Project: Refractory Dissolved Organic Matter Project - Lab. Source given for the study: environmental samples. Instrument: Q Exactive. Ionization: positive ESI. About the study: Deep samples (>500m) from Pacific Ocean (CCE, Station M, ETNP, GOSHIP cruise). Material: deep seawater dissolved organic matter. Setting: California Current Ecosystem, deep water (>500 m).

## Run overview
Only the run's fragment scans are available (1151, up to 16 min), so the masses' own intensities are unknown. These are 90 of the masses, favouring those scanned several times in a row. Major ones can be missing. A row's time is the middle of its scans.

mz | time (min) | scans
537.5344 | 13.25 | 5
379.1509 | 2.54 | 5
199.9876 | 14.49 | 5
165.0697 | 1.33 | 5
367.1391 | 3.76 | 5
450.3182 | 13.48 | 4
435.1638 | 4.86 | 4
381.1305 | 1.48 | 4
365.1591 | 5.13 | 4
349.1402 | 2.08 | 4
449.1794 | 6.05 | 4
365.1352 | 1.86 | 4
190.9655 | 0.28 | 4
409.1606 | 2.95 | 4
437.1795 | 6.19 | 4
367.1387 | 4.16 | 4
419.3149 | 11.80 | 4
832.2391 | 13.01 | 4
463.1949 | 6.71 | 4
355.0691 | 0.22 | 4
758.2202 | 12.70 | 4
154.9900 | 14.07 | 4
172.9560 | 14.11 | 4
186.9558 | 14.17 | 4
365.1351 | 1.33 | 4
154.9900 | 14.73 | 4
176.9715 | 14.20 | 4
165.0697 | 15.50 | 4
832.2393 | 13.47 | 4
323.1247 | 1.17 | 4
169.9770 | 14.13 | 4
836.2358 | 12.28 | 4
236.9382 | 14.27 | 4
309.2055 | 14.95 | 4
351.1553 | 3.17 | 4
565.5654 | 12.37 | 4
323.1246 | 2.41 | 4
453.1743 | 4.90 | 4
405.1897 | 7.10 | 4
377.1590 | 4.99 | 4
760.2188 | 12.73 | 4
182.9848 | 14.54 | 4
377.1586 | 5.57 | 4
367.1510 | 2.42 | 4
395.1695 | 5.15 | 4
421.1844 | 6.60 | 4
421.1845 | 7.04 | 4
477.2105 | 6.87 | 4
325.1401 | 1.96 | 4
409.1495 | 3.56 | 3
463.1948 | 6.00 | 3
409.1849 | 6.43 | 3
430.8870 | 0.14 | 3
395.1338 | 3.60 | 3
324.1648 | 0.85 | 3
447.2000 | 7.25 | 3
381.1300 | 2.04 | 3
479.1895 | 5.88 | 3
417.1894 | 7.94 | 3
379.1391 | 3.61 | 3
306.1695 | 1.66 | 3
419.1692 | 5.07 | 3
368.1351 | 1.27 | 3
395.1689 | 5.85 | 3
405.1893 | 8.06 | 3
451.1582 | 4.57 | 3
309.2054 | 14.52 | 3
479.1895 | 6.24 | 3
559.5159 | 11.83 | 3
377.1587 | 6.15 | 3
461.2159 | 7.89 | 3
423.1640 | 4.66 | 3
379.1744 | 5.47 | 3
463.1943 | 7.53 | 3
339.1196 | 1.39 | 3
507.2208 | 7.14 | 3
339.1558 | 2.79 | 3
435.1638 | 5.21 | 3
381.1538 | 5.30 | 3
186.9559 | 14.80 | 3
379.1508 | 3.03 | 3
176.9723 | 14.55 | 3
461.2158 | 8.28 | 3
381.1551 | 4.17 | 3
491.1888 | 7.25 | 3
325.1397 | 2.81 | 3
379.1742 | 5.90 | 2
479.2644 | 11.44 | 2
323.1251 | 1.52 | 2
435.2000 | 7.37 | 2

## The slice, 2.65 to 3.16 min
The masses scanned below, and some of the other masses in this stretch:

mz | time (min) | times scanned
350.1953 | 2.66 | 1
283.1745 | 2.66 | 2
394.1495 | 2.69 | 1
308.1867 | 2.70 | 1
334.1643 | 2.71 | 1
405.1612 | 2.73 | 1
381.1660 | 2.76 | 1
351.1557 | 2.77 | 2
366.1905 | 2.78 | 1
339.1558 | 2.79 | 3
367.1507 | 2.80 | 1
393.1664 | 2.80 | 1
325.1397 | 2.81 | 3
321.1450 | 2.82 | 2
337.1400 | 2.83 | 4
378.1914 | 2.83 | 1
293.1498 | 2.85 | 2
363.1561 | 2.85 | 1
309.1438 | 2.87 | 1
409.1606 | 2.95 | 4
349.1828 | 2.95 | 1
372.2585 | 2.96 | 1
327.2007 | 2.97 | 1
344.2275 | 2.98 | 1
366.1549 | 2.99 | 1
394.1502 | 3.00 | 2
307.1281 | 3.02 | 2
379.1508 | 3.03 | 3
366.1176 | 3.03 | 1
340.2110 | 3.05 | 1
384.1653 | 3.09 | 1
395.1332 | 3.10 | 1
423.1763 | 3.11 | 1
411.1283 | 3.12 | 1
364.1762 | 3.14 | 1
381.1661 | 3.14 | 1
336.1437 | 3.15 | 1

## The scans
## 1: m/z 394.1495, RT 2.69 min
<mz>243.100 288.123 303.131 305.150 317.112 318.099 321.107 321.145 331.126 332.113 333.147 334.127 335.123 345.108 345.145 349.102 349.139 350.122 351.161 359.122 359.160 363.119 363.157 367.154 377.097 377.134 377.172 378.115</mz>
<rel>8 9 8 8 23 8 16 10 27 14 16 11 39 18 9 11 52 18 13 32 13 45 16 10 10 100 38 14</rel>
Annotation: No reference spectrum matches. Formula: undetermined. Losses from the precursor: C2H4O2 to 334.127.

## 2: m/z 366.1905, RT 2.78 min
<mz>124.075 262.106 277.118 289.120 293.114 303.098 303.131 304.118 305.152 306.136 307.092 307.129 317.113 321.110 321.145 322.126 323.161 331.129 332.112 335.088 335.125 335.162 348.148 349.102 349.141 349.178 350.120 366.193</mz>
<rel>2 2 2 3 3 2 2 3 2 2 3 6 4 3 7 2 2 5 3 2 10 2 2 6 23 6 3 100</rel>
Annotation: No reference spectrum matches. Formula: undetermined. Small ions: 124.075 C7H10NO+.

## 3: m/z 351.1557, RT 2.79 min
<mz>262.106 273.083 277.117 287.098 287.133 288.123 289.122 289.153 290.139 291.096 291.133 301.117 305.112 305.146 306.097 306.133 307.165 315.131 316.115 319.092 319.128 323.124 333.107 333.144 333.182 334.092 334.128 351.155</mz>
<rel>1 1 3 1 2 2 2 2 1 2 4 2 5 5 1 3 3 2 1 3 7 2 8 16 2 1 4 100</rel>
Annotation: Ion formula probably C17H23N2O6+. (p = 0.75).
Peak assignments:
262.106 = C14H16NO4+ (loss of C3H7NO2)
277.117 = C14H17N2O4+ (loss of C3H6O2)
288.123 = C16H18NO4+ (loss of CH5NO2)
289.153 = C16H21N2O3+ (loss of CH2O3)
291.096 = C14H15N2O5+ (loss of C3H8O)
291.133 = C15H19N2O4+ (loss of C2H4O2)
301.117 = C16H17N2O4+
305.112 = C15H17N2O5+ (loss of C2H6O)
306.097 = C15H16NO6+ (loss of C2H7N)
306.133 = C16H20NO5+ (loss of CH3NO)
319.128 = C16H19N2O5+ (loss of CH4O)
333.144 = C17H21N2O5+ (loss of H2O)
334.128 = C17H20NO6+ (loss of NH3)
351.155 = C17H23N2O6+ precursor

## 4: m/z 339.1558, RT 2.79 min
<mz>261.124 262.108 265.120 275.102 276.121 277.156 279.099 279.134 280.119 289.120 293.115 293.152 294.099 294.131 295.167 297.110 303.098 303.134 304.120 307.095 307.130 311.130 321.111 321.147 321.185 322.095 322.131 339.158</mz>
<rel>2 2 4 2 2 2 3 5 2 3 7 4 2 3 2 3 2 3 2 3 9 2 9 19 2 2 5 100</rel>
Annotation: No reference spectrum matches. Formula: undetermined. Losses from the precursor: 2 H2O to 303.134, C2H4O2 to 279.134.

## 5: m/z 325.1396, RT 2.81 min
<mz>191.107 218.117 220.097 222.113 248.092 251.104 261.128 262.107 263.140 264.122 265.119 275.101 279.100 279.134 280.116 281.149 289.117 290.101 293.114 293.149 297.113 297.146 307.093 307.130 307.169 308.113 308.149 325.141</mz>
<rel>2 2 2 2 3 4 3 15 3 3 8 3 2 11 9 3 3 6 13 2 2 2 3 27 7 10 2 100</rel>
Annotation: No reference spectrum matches. Formula: undetermined. Losses from the precursor: NH3 to 308.113, H2O to 307.130, CH3NO to 280.116, CH2O2 to 279.134.

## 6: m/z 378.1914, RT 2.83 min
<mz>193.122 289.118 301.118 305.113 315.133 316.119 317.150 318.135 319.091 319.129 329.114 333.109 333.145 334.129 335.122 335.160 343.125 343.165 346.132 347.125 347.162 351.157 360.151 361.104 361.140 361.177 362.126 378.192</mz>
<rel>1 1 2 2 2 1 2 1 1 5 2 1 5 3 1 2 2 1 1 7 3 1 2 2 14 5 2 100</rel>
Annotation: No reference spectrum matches. Formula: undetermined.

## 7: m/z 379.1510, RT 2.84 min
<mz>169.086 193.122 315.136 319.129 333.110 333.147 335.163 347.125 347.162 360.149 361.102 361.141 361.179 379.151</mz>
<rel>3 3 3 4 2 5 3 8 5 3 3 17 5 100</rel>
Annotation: Likely formula C21H24O5 ([M+Na]+, ion C21H24NaO5+).

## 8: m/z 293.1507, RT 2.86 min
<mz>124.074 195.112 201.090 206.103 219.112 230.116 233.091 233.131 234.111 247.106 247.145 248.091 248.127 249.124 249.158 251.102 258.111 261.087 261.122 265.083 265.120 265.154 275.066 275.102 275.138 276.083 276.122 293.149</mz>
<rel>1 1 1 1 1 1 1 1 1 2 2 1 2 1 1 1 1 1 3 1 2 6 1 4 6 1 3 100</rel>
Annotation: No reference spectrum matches. Formula: undetermined. Losses from the precursor: NH3 to 276.122, C3H6 to 251.102, CH2O2 to 247.145.

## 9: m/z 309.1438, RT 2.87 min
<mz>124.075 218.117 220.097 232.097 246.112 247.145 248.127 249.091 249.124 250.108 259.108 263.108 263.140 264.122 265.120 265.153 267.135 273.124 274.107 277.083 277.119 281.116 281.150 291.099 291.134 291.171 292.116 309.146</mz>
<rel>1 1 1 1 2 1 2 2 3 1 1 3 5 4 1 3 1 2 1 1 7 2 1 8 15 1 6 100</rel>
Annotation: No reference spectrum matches. Formula: undetermined. Losses from the precursor: NH3 to 292.116, CO2 to 265.153, CH3NO to 264.122. Small ions: 124.075 C7H10NO+.

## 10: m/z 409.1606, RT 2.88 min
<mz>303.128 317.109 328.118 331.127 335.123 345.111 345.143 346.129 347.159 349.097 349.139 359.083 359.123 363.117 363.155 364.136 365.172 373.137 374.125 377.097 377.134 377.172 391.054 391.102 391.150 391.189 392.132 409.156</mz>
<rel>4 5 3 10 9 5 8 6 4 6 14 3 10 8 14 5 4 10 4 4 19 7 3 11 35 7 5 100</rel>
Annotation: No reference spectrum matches. Formula: undetermined. Losses from the precursor: H2O to 391.150, CH4O to 377.134, CH2O2 to 363.155, C2H4O2 to 349.139.

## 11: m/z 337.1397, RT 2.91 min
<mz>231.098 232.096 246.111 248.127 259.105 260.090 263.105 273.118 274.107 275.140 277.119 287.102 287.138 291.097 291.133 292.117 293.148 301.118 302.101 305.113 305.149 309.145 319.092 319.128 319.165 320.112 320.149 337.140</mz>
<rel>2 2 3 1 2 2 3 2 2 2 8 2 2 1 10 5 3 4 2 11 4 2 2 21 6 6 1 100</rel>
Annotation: Ion formula probably C16H21N2O6+. (p = 0.81).
Peak assignments:
232.096 = C13H14NO3+
246.111 = C14H16NO3+ (loss of C2H5NO3)
248.127 = C14H18NO3+ (loss of C2H3NO3)
274.107 = C15H16NO4+ (loss of CH5NO2)
287.102 = C15H15N2O4+
291.097 = C14H15N2O5+ (loss of C2H6O)
291.133 = C15H19N2O4+ (loss of CH2O2)
292.117 = C15H18NO5+ (loss of CH3NO)
293.148 = C15H21N2O4+ (loss of CO2)
302.101 = C16H16NO5+ (loss of H2O + NH3)
305.113 = C15H17N2O5+ (loss of CH4O)
319.128 = C16H19N2O5+ (loss of H2O)
320.112 = C16H18NO6+ (loss of NH3)
337.140 = C16H21N2O6+ precursor

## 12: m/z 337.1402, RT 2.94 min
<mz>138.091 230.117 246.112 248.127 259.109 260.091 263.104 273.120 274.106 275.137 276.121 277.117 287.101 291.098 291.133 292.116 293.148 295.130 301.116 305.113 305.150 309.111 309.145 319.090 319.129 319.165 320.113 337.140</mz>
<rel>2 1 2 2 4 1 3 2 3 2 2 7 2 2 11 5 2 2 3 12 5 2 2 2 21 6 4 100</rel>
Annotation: Ion formula probably C16H21N2O6+. (p = 0.81).
Peak assignments:
138.091 = C8H12NO+
230.117 = C14H16NO2+
246.112 = C14H16NO3+ (loss of C2H5NO3)
248.127 = C14H18NO3+ (loss of C2H3NO3)
260.091 = C14H14NO4+ (loss of C2H7NO2)
274.106 = C15H16NO4+ (loss of CH5NO2)
275.137 = C15H19N2O3+ (loss of CH2O3)
276.121 = C15H18NO4+ (loss of CH3NO2)
277.117 = C14H17N2O4+ (loss of C2H4O2)
287.101 = C15H15N2O4+
291.133 = C15H19N2O4+ (loss of CH2O2)
292.116 = C15H18NO5+ (loss of CH3NO)
293.148 = C15H21N2O4+ (loss of CO2)
301.116 = C16H17N2O4+ (loss of 2 H2O)
319.129 = C16H19N2O5+ (loss of H2O)
337.140 = C16H21N2O6+ precursor

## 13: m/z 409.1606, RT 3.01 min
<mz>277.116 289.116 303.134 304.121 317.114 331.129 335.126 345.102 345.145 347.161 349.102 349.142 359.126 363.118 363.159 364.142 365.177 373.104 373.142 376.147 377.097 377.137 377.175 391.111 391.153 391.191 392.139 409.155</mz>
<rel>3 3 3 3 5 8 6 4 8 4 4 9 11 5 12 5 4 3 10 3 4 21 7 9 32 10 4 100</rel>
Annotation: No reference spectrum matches. Formula: undetermined. Losses from the precursor: C2H6O to 363.118, CH2O2 + H2O to 345.145.

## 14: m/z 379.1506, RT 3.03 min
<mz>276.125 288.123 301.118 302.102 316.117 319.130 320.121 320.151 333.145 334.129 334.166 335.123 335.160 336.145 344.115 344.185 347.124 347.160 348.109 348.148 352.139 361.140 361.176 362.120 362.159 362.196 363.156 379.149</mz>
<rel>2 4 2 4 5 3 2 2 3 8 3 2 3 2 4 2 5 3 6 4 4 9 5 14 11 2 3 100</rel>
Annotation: Likely metal adduct ion. (p = 0.56)

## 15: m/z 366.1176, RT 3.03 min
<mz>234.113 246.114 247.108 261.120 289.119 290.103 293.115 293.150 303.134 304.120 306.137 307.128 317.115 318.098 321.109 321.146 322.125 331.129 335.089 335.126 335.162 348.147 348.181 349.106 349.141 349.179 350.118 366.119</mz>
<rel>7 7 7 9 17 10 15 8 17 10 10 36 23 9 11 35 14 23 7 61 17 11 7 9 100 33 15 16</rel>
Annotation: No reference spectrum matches. Formula: undetermined.

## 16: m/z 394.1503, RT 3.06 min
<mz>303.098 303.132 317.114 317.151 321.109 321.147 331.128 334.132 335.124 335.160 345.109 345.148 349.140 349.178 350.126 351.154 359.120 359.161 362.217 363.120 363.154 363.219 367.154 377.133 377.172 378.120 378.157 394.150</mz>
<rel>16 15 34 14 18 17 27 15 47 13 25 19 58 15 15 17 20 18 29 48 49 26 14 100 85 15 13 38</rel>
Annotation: Ion formula probably C19H24NO8+. A better scan would help confirm this.

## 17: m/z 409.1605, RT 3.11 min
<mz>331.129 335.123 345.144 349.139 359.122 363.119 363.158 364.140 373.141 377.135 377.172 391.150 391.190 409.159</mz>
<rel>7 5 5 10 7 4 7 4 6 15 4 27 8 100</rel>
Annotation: Ion formula probably C22H26NaO6+. (p = 0.53).
Peak assignments:
331.129 = C20H20NaO3+ (loss of C2H6O3)
349.139 = C20H22NaO4+ (loss of C2H4O2)
363.119 = C20H20NaO5+ (loss of C2H6O)
377.135 = C21H22NaO5+ (loss of CH4O)
391.150 = C22H24NaO5+ (loss of H2O)
409.159 = C22H26NaO6+ precursor

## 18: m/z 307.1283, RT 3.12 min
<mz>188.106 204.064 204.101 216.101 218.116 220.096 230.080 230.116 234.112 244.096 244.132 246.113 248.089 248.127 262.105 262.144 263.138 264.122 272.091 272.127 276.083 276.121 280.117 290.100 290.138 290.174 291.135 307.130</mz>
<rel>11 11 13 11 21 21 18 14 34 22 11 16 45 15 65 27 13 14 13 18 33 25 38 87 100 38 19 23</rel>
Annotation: Composition C15H19N2O5+; not identified further. (p = 0.90).
Peak assignments:
188.106 = C12H14NO+
204.064 = C11H10NO3+
204.101 = C12H14NO2+
216.101 = C13H14NO2+ (loss of C2H5NO3)
218.116 = C13H16NO2+ (loss of C2H3NO3)
220.096 = C12H14NO3+ (loss of C3H5NO2)
230.080 = C13H12NO3+ (loss of C2H7NO2)
230.116 = C14H16NO2+ (loss of CH3NO3)
234.112 = C13H16NO3+ (loss of C2H3NO2)
244.096 = C14H14NO3+ (loss of CH5NO2)
248.127 = C14H18NO3+ (loss of CHNO2)
262.105 = C14H16NO4+ (loss of CH3NO)
263.138 = C14H19N2O3+ (loss of CO2)
264.122 = C14H18NO4+ (loss of HNCO)
272.091 = C15H14NO4+ (loss of H2O + NH3)
280.117 = C14H18NO5+ (loss of HCN)
290.100 = C15H16NO5+ (loss of NH3)
307.130 = C15H19N2O5+ precursor

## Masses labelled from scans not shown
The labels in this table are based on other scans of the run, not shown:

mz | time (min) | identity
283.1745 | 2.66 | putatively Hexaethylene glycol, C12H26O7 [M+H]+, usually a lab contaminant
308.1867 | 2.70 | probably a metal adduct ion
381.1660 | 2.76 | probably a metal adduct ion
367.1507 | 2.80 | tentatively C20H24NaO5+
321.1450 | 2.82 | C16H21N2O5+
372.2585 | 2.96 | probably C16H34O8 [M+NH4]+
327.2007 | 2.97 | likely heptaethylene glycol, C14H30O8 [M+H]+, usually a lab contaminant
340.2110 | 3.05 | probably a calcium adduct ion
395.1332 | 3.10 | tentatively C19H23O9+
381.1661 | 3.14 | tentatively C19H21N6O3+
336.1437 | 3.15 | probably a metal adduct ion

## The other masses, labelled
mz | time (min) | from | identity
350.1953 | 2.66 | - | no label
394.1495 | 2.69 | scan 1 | no label
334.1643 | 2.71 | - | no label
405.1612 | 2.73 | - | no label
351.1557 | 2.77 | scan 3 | tentatively C17H23N2O6+
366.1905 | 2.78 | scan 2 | no label
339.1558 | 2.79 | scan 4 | no label
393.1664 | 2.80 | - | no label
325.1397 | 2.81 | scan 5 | no label
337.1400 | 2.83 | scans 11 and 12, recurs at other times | tentatively C16H21N2O6+ (perhaps background, or a peak's tail)
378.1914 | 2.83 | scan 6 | no label
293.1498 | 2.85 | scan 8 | no label
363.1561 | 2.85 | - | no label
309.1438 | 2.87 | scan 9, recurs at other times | no label (perhaps background, or a peak's tail)
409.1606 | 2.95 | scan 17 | tentatively C22H26NaO6+
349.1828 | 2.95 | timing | probably [M+Na]+ of the molecule that gives 327.2007 (likely heptaethylene glycol), usually a lab contaminant
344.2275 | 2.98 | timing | probably [M+NH4]+ of the molecule that gives 327.2007 (likely heptaethylene glycol), usually a lab contaminant
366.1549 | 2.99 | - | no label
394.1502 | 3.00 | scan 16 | tentatively C19H24NO8+
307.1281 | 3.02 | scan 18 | C15H19N2O5+
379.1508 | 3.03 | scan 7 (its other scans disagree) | probably C21H24O5 [M+Na]+
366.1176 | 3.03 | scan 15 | no label
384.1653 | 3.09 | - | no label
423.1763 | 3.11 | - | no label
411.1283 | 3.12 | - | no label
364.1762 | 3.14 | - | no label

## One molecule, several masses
- At 2.97 min, 3 masses probably come from one molecule, likely heptaethylene glycol (C14H30O8), usually a lab contaminant: 327.2007 [M+H]+, 349.1828 [M+Na]+ and 344.2275 [M+NH4]+.